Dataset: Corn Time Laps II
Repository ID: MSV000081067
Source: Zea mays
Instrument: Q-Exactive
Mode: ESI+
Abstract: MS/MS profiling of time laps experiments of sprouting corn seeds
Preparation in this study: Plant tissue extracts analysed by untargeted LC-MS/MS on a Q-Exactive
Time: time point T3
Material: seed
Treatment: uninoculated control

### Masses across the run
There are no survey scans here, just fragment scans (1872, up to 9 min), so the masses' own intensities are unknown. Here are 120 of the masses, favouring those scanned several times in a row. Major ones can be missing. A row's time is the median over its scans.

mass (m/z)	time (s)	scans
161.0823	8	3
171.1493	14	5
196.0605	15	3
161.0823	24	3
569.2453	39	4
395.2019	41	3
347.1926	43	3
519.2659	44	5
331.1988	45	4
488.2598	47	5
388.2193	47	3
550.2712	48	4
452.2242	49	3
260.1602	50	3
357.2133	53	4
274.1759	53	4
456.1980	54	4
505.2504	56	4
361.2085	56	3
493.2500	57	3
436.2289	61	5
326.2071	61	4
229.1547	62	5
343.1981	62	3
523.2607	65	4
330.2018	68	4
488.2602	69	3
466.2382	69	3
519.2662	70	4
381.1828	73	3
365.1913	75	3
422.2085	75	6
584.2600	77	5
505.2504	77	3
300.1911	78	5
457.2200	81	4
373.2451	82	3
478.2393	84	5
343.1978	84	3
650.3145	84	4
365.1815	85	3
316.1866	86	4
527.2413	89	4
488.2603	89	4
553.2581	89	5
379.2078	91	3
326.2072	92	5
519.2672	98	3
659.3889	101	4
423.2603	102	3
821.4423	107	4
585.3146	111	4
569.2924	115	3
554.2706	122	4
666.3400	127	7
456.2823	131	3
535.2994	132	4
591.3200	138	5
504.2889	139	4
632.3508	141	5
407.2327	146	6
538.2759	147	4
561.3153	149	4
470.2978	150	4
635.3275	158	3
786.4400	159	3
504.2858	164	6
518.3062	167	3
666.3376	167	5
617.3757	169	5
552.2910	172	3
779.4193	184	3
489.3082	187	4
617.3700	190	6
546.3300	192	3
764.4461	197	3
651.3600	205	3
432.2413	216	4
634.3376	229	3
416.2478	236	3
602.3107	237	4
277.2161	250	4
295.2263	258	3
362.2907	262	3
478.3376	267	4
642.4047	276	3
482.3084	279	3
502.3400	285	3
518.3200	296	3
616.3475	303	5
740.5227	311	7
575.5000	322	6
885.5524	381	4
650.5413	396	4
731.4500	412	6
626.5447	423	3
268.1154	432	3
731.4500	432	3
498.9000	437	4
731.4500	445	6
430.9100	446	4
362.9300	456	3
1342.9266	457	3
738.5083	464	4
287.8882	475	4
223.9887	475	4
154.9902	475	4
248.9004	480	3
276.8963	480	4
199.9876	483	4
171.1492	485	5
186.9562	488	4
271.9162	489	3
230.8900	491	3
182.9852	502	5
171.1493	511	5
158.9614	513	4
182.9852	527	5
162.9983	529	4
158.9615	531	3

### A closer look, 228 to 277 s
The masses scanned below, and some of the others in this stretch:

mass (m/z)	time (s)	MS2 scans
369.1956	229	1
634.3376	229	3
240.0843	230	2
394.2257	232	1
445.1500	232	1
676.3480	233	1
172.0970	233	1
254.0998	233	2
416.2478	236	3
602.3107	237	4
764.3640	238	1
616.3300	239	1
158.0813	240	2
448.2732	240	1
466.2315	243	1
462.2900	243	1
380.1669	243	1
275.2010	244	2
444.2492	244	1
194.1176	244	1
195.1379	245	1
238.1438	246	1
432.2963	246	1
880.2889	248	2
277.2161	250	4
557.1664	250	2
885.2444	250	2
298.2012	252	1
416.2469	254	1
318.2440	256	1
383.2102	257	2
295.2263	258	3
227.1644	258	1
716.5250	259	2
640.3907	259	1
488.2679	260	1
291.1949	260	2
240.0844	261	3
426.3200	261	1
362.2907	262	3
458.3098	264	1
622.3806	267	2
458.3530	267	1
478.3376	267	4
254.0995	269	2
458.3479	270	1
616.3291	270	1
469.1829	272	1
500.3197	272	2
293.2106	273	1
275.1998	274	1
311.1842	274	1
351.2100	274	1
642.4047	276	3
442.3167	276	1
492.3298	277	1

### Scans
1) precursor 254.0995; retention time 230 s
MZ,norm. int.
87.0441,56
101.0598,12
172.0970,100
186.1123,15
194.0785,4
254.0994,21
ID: Tentatively 2-[acetyl(2-acetyloxyethyl)amino]ethyl acetate, CC(=O)OCCN(CCOC(C)=O)C(C)=O (C10H17NO5, [M+Na]+).
Annotated peaks:
  m/z 87.0441 C4H7O2+ (loss of C6H10NNaO3)
  m/z 101.0598 C5H9O2+ (loss of C5H8NNaO3)
  m/z 172.0970 C8H14NO3+ (loss of C2H3NaO2)
  m/z 186.1123 C9H16NO3+ (loss of CHNaO2)
  m/z 194.0785 C8H13NNaO3+ (loss of C2H4O2)
  m/z 254.0994 C10H17NNaO5+ (precursor)
Chance of each structure for C10H17NO5 [M+Na]+:
  2-[acetyl(2-acetyloxyethyl)amino]ethyl acetate, CC(=O)OCCN(CCOC(C)=O)C(C)=O (0.65)
  other (0.35)

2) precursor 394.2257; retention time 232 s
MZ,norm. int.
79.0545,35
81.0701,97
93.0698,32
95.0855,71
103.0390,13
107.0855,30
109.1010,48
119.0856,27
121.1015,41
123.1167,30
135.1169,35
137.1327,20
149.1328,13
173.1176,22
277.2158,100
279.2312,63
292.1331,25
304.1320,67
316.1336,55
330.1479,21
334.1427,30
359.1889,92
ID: C18H36NO6S+; most likely C18H32O6S as [M+NH4]+. No structure assigned.
Annotated peaks:
  m/z 79.0545 C6H7+
  m/z 81.0701 C6H9+
  m/z 93.0698 C7H9+
  m/z 95.0855 C7H11+
  m/z 103.0390 C4H7O3+
  m/z 107.0855 C8H11+
  m/z 109.1010 C8H13+
  m/z 119.0856 C9H11+
  m/z 121.1015 C9H13+
  m/z 123.1167 C9H15+
  m/z 135.1169 C10H15+
  m/z 137.1327 C10H17+
  m/z 149.1328 C11H17+
  m/z 173.1176 C9H17O3+
  m/z 316.1336 C15H24O5S+•
  m/z 330.1479 C16H26O5S+•
  m/z 359.1889 C18H31O5S+ (loss of H2O + NH3)

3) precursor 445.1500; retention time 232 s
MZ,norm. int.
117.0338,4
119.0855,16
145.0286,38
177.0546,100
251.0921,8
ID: Tentatively Diferuloyl glycerol, COc1cc(C=CC(=O)OCC(O)COC(=O)C=Cc2ccc(O)c(OC)c2)ccc1O (C23H24O9, [M+H]+). Class: Cinnamic acids and derivatives.
Annotated peaks:
  m/z 119.0855 C9H11+
  m/z 145.0286 C9H5O2+
  m/z 177.0546 C10H9O3+
  m/z 251.0921 C13H15O5+ (loss of C10H10O4)
Chance of each structure for C23H24O9 [M+H]+:
  Diferuloyl glycerol, COc1cc(C=CC(=O)OCC(O)COC(=O)C=Cc2ccc(O)c(OC)c2)ccc1O (0.59)
  1,2-diferuloyl-glycerol, COc1cc(C=CC(=O)OCC(CO)OC(=O)C=Cc2ccc(O)c(OC)c2)ccc1O (0.26)
  other (0.15)

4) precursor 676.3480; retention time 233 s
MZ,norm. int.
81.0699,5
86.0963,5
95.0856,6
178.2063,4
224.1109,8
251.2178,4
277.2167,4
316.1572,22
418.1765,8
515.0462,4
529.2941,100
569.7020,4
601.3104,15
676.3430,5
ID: Small ions: 95.0856 C7H11+, 81.0699 C6H9+.

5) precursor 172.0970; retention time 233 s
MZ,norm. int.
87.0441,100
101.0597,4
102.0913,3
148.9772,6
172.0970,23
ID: The ion is C8H14NO3+. A better scan would help confirm this.
Annotated peaks:
  m/z 87.0441 C4H7O2+ (loss of C4H7NO)
  m/z 172.0970 C8H14NO3+ (precursor)

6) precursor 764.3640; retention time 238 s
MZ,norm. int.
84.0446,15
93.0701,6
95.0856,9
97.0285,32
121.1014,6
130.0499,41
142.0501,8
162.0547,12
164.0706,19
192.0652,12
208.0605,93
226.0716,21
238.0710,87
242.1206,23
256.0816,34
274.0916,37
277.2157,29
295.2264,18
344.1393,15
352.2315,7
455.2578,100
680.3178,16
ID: Small ions: 142.0501 C6H8NO3+, 130.0499 C5H8NO3+, 121.1014 C9H13+, 95.0856 C7H11+, 93.0701 C7H9+, 84.0446 C4H6NO+.

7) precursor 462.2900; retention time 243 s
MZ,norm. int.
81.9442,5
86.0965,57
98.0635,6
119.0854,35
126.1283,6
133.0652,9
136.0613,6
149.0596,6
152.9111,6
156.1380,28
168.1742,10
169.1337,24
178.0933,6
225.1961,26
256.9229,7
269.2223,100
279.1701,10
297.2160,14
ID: Small ions: 168.1742 C11H22N+, 126.1283 C8H16N+, 119.0854 C9H11+, 86.0965 C5H12N+. Often a marker: 86.0965 (leucine or isoleucine immonium); isomers are possible.

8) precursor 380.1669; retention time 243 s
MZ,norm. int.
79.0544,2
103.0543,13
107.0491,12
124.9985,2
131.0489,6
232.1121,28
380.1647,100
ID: C26H22NO2+; most likely C26H22NO2 as [M]+. No structure assigned.
Annotated peaks:
  m/z 79.0544 C6H7+
  m/z 103.0543 C8H7+
  m/z 107.0491 C7H7O+
  m/z 131.0489 C9H7O+
  m/z 232.1121 C17H14N+ (loss of C9H8O2)
  m/z 380.1647 C26H22NO2+ (precursor)
Chance of each structure for C26H22NO2 [M]+:
  O=C(O)C(Cc1ccccc1)[n+]1cc(-c2ccccc2)cc(-c2ccccc2)c1 (in silico) (0.07)
  O=C(O)C(Cc1ccccc1)[n+]1c(-c2ccccc2)cccc1-c1ccccc1 (in silico) (0.05)
  other (0.88)

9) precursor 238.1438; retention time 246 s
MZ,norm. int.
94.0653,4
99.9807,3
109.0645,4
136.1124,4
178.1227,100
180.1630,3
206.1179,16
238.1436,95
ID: C13H20NO3+; most likely C13H19NO3 as [M+H]+. No structure assigned.
Annotated peaks:
  m/z 94.0653 C6H8N+ (loss of C7H12O3)
  m/z 109.0645 C7H9O+ (loss of C6H11NO2)
  m/z 178.1227 C11H16NO+ (loss of C2H4O2)
  m/z 206.1179 C12H16NO2+ (loss of CH4O)
  m/z 238.1436 C13H20NO3+ (precursor)

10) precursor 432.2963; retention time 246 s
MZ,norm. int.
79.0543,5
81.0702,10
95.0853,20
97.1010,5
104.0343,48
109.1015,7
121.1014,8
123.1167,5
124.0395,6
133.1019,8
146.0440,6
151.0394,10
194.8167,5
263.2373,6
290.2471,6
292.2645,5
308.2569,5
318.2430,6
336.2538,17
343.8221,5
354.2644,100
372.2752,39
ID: [M+H]+ of C22H41NO7; a weak lead is 4-acetyloxy-2-amino-3,5,14-trihydroxyicos-6-enoic acid, CCCCCCC(O)CCCCCCC=CC(O)C(OC(C)=O)C(O)C(N)C(=O)O or something close to it.
Annotated peaks:
  m/z 79.0543 C6H7+
  m/z 81.0702 C6H9+
  m/z 95.0853 C7H11+
  m/z 97.1010 C7H13+
  m/z 104.0343 C3H6NO3+
  m/z 109.1015 C8H13+
  m/z 121.1014 C9H13+
  m/z 123.1167 C9H15+
  m/z 124.0395 C6H6NO2+
  m/z 133.1019 C10H13+
  m/z 146.0440 C5H8NO4+
  m/z 151.0394 C8H7O3+
  m/z 263.2373 C18H31O+ (loss of C4H11NO6)
  m/z 290.2471 C19H32NO+
  m/z 292.2645 C19H34NO+ (loss of C3H8O6)
  m/z 308.2569 C19H34NO2+ (loss of C3H8O5)
  m/z 318.2430 C20H32NO2+
  m/z 336.2538 C20H34NO3+
  m/z 354.2644 C20H36NO4+ (loss of C2H6O3)
  m/z 372.2752 C20H38NO5+ (loss of C2H4O2)

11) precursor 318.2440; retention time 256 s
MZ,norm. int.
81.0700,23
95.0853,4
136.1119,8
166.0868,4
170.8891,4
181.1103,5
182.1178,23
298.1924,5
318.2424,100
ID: C20H32NO2+; most likely C20H31NO2 as [M+H]+. No structure assigned.
Annotated peaks:
  m/z 81.0700 C6H9+
  m/z 95.0853 C7H11+
  m/z 136.1119 C9H14N+ (loss of C11H18O2)
  m/z 166.0868 C9H12NO2+ (loss of C11H20)
  m/z 181.1103 C10H15NO2+•
  m/z 182.1178 C10H16NO2+ (loss of C10H16)
  m/z 318.2424 C20H32NO2+ (precursor)

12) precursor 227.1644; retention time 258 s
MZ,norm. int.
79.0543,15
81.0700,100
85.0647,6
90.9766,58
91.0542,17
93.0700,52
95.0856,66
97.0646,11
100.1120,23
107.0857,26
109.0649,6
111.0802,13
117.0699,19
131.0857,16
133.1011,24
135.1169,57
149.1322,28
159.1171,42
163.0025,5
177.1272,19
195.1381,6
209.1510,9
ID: C13H23O3+; most likely C13H22O3 as [M+H]+. No structure assigned.
Annotated peaks:
  m/z 79.0543 C6H7+ (loss of C7H16O3)
  m/z 81.0700 C6H9+ (loss of C7H14O3)
  m/z 85.0647 C5H9O+ (loss of C8H14O2)
  m/z 91.0542 C7H7+
  m/z 93.0700 C7H9+ (loss of C6H14O3)
  m/z 95.0856 C7H11+ (loss of C6H12O3)
  m/z 97.0646 C6H9O+ (loss of C7H14O2)
  m/z 107.0857 C8H11+ (loss of C5H12O3)
  m/z 109.0649 C7H9O+ (loss of C6H14O2)
  m/z 111.0802 C7H11O+ (loss of C6H12O2)
  m/z 117.0699 C9H9+
  m/z 131.0857 C10H11+
  m/z 133.1011 C10H13+
  m/z 135.1169 C10H15+ (loss of C3H8O3)
  m/z 149.1322 C11H17+ (loss of C2H6O3)
  m/z 159.1171 C12H15+
  m/z 177.1272 C12H17O+
  m/z 195.1381 C12H19O2+ (loss of CH4O)

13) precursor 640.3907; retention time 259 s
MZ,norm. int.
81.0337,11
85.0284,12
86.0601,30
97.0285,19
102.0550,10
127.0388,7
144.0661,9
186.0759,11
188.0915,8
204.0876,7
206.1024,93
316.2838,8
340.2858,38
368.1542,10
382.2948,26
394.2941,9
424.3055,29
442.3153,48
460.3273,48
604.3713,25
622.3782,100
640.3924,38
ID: C30H58NO13+; most likely C30H57NO13 as [M+H]+. No structure assigned.
Annotated peaks:
  m/z 81.0337 C5H5O+
  m/z 85.0284 C4H5O2+
  m/z 86.0601 C4H8NO+
  m/z 97.0285 C5H5O2+
  m/z 102.0550 C4H8NO2+
  m/z 127.0388 C6H7O3+
  m/z 144.0661 C6H10NO3+
  m/z 186.0759 C8H12NO4+
  m/z 188.0915 C8H14NO4+
  m/z 204.0876 C8H14NO5+
  m/z 206.1024 C8H16NO5+
  m/z 316.2838 C18H38NO3+
  m/z 340.2858 C20H38NO3+
  m/z 368.1542 C14H26NO10+
  m/z 382.2948 C22H40NO4+
  m/z 442.3153 C24H44NO6+ (loss of C6H14O7)
  m/z 460.3273 C24H46NO7+ (loss of C6H12O6)
  m/z 604.3713 C30H54NO11+ (loss of 2 H2O)
  m/z 622.3782 C30H56NO12+ (loss of H2O)
  m/z 640.3924 C30H58NO13+ (precursor)
Chance of each structure for C30H57NO13 [M+H]+:
  CCCCCCCCCCCCC(O)C=CC(O)C(N)C(O)C1OC(CO)C(OC2OC(CO)C(O)C(O)C2O)C(O)C1O (0.08)
  CCCCCCCCCCCCCC=CC(O)C(N)C(O)C1(CO)OC(OC2C(CO)OC(O)C(O)C2O)C(O)C(O)C1O (0.06)
  other (0.86)

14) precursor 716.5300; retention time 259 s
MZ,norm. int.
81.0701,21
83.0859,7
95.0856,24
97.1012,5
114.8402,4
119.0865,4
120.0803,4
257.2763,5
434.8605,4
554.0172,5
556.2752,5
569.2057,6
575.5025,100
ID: Small ions: 95.0856 C7H11+, 83.0859 C6H11+, 81.0701 C6H9+. Candidate ion formulas, none certain: C39H74NO10+ 0.34.

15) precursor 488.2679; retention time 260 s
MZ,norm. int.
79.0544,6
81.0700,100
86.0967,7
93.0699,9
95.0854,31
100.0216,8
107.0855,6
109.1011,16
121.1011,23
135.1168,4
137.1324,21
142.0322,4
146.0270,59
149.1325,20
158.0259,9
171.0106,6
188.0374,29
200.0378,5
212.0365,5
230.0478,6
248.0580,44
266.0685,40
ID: Tentative composition C24H42NO7S+.
Annotated peaks:
  m/z 79.0544 C6H7+
  m/z 81.0700 C6H9+
  m/z 86.0967 C5H12N+
  m/z 93.0699 C7H9+
  m/z 95.0854 C7H11+
  m/z 100.0216 C4H6NS+
  m/z 107.0855 C8H11+
  m/z 109.1011 C8H13+
  m/z 121.1011 C9H13+
  m/z 137.1324 C10H17+
  m/z 146.0270 C5H8NO2S+
  m/z 149.1325 C11H17+
  m/z 158.0259 C6H8NO2S+
  m/z 171.0106 C7H7O3S+
  m/z 188.0374 C7H10NO3S+
  m/z 200.0378 C8H10NO3S+
  m/z 212.0365 C9H10NO3S+
  m/z 230.0478 C9H12NO4S+
  m/z 248.0580 C9H14NO5S+
  m/z 266.0685 C9H16NO6S+

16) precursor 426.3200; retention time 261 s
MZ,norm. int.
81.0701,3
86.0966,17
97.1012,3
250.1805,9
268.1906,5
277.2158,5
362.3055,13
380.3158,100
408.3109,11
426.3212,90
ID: C24H44NO5+; most likely C24H43NO5 as [M+H]+. No structure assigned.
Annotated peaks:
  m/z 86.0966 C5H12N+
  m/z 250.1805 C15H24NO2+ (loss of C9H20O3)
  m/z 268.1906 C15H26NO3+ (loss of C9H18O2)
  m/z 277.2158 C18H29O2+ (loss of C6H15NO3)
  m/z 362.3055 C23H40NO2+ (loss of CH2O2 + H2O)
  m/z 380.3158 C23H42NO3+ (loss of CH2O2)
  m/z 408.3109 C24H42NO4+ (loss of H2O)
  m/z 426.3212 C24H44NO5+ (precursor)
Chance of each structure for C24H43NO5 [M+H]+:
  CCCCCCCCC(=O)C(=O)CCCCCCCC(=O)NC(C(=O)O)C(C)CC (in silico) (0.09)
  CCCCCCCCC(=O)C(=O)CCCCCCCC(=O)NC(CC(C)C)C(=O)O (in silico) (0.04)
  other (0.87)

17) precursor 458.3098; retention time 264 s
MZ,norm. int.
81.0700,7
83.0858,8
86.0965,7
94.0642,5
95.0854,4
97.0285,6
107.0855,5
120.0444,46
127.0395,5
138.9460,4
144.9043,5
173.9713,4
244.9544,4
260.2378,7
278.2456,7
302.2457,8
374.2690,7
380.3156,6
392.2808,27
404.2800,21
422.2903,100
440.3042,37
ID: Losses from the precursor: 2 H2O to 422.2903, 3 H2O to 404.2800. Small ions: 107.0855 C8H11+, 86.0965 C5H12N+, 83.0858 C6H11+, 81.0700 C6H9+.

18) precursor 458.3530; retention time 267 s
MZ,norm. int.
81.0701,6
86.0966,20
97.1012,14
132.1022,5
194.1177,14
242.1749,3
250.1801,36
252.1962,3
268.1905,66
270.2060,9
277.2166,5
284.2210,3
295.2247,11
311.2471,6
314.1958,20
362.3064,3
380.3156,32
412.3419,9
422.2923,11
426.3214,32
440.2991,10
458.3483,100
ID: Small ions: 97.1012 C7H13+, 86.0966 C5H12N+, 81.0701 C6H9+. Often a marker: 86.0966 (leucine or isoleucine immonium); isomers are possible.

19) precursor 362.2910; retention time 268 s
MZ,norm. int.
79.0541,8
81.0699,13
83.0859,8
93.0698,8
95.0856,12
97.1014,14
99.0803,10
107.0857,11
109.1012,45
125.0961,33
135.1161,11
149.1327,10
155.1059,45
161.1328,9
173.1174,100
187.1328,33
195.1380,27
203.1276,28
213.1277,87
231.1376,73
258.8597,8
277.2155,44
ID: Tentatively the lipid FA 19:1;O3 (C19H36O5, [M+NH4]+).
Annotated peaks:
  m/z 79.0541 C6H7+
  m/z 81.0699 C6H9+
  m/z 83.0859 C6H11+
  m/z 93.0698 C7H9+
  m/z 95.0856 C7H11+
  m/z 97.1014 C7H13+
  m/z 99.0803 C6H11O+
  m/z 107.0857 C8H11+
  m/z 109.1012 C8H13+
  m/z 125.0961 C8H13O+
  m/z 135.1161 C10H15+
  m/z 149.1327 C11H17+
  m/z 155.1059 C9H15O2+
  m/z 161.1328 C12H17+
  m/z 173.1174 C9H17O3+ (loss of C10H23NO2)
  m/z 187.1328 C10H19O3+ (loss of C9H21NO2)
  m/z 195.1380 C12H19O2+
  m/z 203.1276 C10H19O4+ (loss of C9H21NO)
  m/z 277.2155 C18H29O2+

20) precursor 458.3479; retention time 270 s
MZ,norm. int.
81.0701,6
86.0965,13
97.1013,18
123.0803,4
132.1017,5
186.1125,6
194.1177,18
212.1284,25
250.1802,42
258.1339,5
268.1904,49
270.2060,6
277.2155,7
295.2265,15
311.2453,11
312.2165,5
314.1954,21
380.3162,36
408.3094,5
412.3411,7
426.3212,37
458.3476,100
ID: Losses from the precursor: CH4O to 426.3212, CH2O2 to 412.3411. Candidate ion formulas, none certain: C25H48NO6+ 0.88. Top candidate: [M+H]+ of C25H47NO6. Assuming C25H48NO6+: assigned product ions: 426.3212 C24H44NO5+, 412.3411 C24H46NO4+, 408.3094 C24H42NO4+, 380.3162 C23H42NO3+, 314.1954 C16H28NO5+, 312.2165 C17H30NO4+, 295.2265 C18H31O3+, 270.2060 C15H28NO3+, 268.1904 C15H26NO3+, 258.1339 C12H20NO5+, 250.1802 C15H24NO2+, 212.1284 C11H18NO3+, 194.1177 C11H16NO2+, 186.1125 C9H16NO3+, 132.1017 C6H14NO2+, 123.0803 C8H11O+, 97.1013 C7H13+, 86.0965 C5H12N+, 81.0701 C6H9+.

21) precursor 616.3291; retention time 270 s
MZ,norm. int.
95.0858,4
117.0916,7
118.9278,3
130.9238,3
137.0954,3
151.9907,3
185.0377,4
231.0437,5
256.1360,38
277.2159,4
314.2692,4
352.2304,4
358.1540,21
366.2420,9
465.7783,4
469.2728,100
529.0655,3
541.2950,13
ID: Losses from the precursor: C2H5NO2 to 541.2950. Small ions: 117.0916 C6H13O2+.

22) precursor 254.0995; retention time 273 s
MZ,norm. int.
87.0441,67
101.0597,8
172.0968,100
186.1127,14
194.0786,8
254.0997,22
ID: Tentatively 2-[acetyl(2-acetyloxyethyl)amino]ethyl acetate, CC(=O)OCCN(CCOC(C)=O)C(C)=O (C10H17NO5, [M+Na]+).
Annotated peaks:
  m/z 87.0441 C4H7O2+ (loss of C6H10NNaO3)
  m/z 101.0597 C5H9O2+ (loss of C5H8NNaO3)
  m/z 172.0968 C8H14NO3+ (loss of C2H3NaO2)
  m/z 186.1127 C9H16NO3+ (loss of CHNaO2)
  m/z 194.0786 C8H13NNaO3+ (loss of C2H4O2)
  m/z 254.0997 C10H17NNaO5+ (precursor)
Chance of each structure for C10H17NO5 [M+Na]+:
  2-[acetyl(2-acetyloxyethyl)amino]ethyl acetate, CC(=O)OCCN(CCOC(C)=O)C(C)=O (0.65)
  other (0.35)

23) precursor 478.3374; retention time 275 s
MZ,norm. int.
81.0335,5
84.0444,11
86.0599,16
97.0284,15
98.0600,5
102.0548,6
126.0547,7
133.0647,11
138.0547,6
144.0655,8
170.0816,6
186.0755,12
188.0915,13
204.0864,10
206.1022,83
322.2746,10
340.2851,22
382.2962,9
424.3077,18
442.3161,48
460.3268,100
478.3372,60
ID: C24H48NO8+; most likely C24H47NO8 as [M+H]+. No structure assigned.
Annotated peaks:
  m/z 81.0335 C5H5O+
  m/z 84.0444 C4H6NO+
  m/z 86.0599 C4H8NO+
  m/z 97.0284 C5H5O2+
  m/z 98.0600 C5H8NO+
  m/z 102.0548 C4H8NO2+
  m/z 126.0547 C6H8NO2+
  m/z 133.0647 C9H9O+
  m/z 138.0547 C7H8NO2+
  m/z 144.0655 C6H10NO3+
  m/z 170.0816 C8H12NO3+
  m/z 186.0755 C8H12NO4+
  m/z 188.0915 C8H14NO4+
  m/z 204.0864 C8H14NO5+
  m/z 206.1022 C8H16NO5+
  m/z 340.2851 C20H38NO3+ (loss of C4H10O5)
  m/z 382.2962 C22H40NO4+
  m/z 424.3077 C24H42NO5+ (loss of 3 H2O)
  m/z 442.3161 C24H44NO6+ (loss of 2 H2O)
  m/z 460.3268 C24H46NO7+ (loss of H2O)
  m/z 478.3372 C24H48NO8+ (precursor)

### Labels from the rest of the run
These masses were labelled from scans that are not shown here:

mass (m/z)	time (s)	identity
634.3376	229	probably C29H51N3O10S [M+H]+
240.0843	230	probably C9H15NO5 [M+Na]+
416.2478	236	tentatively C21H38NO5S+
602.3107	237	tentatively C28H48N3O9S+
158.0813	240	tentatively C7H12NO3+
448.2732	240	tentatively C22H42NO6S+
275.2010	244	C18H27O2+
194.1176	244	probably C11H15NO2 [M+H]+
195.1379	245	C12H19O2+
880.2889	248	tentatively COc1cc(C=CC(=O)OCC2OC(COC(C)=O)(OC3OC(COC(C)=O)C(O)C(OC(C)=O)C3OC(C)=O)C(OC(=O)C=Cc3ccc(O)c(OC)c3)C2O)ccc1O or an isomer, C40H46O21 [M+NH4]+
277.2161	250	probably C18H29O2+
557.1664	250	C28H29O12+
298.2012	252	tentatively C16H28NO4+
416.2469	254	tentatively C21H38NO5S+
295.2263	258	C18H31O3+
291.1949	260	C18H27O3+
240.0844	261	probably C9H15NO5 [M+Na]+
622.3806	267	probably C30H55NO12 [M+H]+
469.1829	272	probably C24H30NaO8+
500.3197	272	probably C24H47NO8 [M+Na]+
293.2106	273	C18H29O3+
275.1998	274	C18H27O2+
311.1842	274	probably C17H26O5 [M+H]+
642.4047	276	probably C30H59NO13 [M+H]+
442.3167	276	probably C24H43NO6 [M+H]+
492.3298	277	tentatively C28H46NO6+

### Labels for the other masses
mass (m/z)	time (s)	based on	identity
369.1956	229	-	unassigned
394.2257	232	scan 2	probably C18H32O6S [M+NH4]+
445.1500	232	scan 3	tentatively Diferuloyl glycerol, C23H24O9 [M+H]+
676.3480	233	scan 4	unassigned
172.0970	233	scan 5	probably C8H14NO3+
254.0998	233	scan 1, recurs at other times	tentatively 2-[acetyl(2-acetyloxyethyl)amino]ethyl acetate, C10H17NO5 [M+Na]+, usually a lab contaminant (perhaps background, or a peak's tail)
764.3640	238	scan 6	unassigned
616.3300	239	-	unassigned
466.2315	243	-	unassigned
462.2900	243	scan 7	unassigned
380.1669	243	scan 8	probably C26H22NO2 [M]+
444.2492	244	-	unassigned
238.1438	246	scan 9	probably C13H19NO3 [M+H]+
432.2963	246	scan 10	tentatively 4-acetyloxy-2-amino-3,5,14-trihydroxyicos-6-enoic acid or an isomer, C22H41NO7 [M+H]+
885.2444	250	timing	probably [M+Na]+ of the molecule that gives 880.2889 (C40H46O21)
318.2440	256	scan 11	probably C20H31NO2 [M+H]+
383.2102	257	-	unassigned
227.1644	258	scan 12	probably C13H22O3 [M+H]+
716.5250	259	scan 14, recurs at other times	unassigned (perhaps background, or a peak's tail)
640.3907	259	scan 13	probably C30H57NO13 [M+H]+
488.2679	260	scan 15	tentatively C24H42NO7S+
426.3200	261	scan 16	probably C24H43NO5 [M+H]+
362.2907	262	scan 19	tentatively FA 19:1;O3, C19H36O5 [M+NH4]+
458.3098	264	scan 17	unassigned
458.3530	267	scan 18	unassigned
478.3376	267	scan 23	probably C24H47NO8 [M+H]+
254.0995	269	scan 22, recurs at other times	tentatively 2-[acetyl(2-acetyloxyethyl)amino]ethyl acetate, C10H17NO5 [M+Na]+, usually a lab contaminant (perhaps background, or a peak's tail)
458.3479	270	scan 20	unassigned
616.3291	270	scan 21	unassigned
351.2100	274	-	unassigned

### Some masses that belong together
- At 248 s, 2 masses probably come from one molecule, tentatively COc1cc(C=CC(=O)OCC2OC(COC(C)=O)(OC3OC(COC(C)=O)C(O)C(OC(C)=O)C3OC(C)=O)C(OC(=O)C=Cc3ccc(O)c(OC)c3)C2O)ccc1O or an isomer (C40H46O21): 880.2889 [M+NH4]+ and 885.2444 [M+Na]+.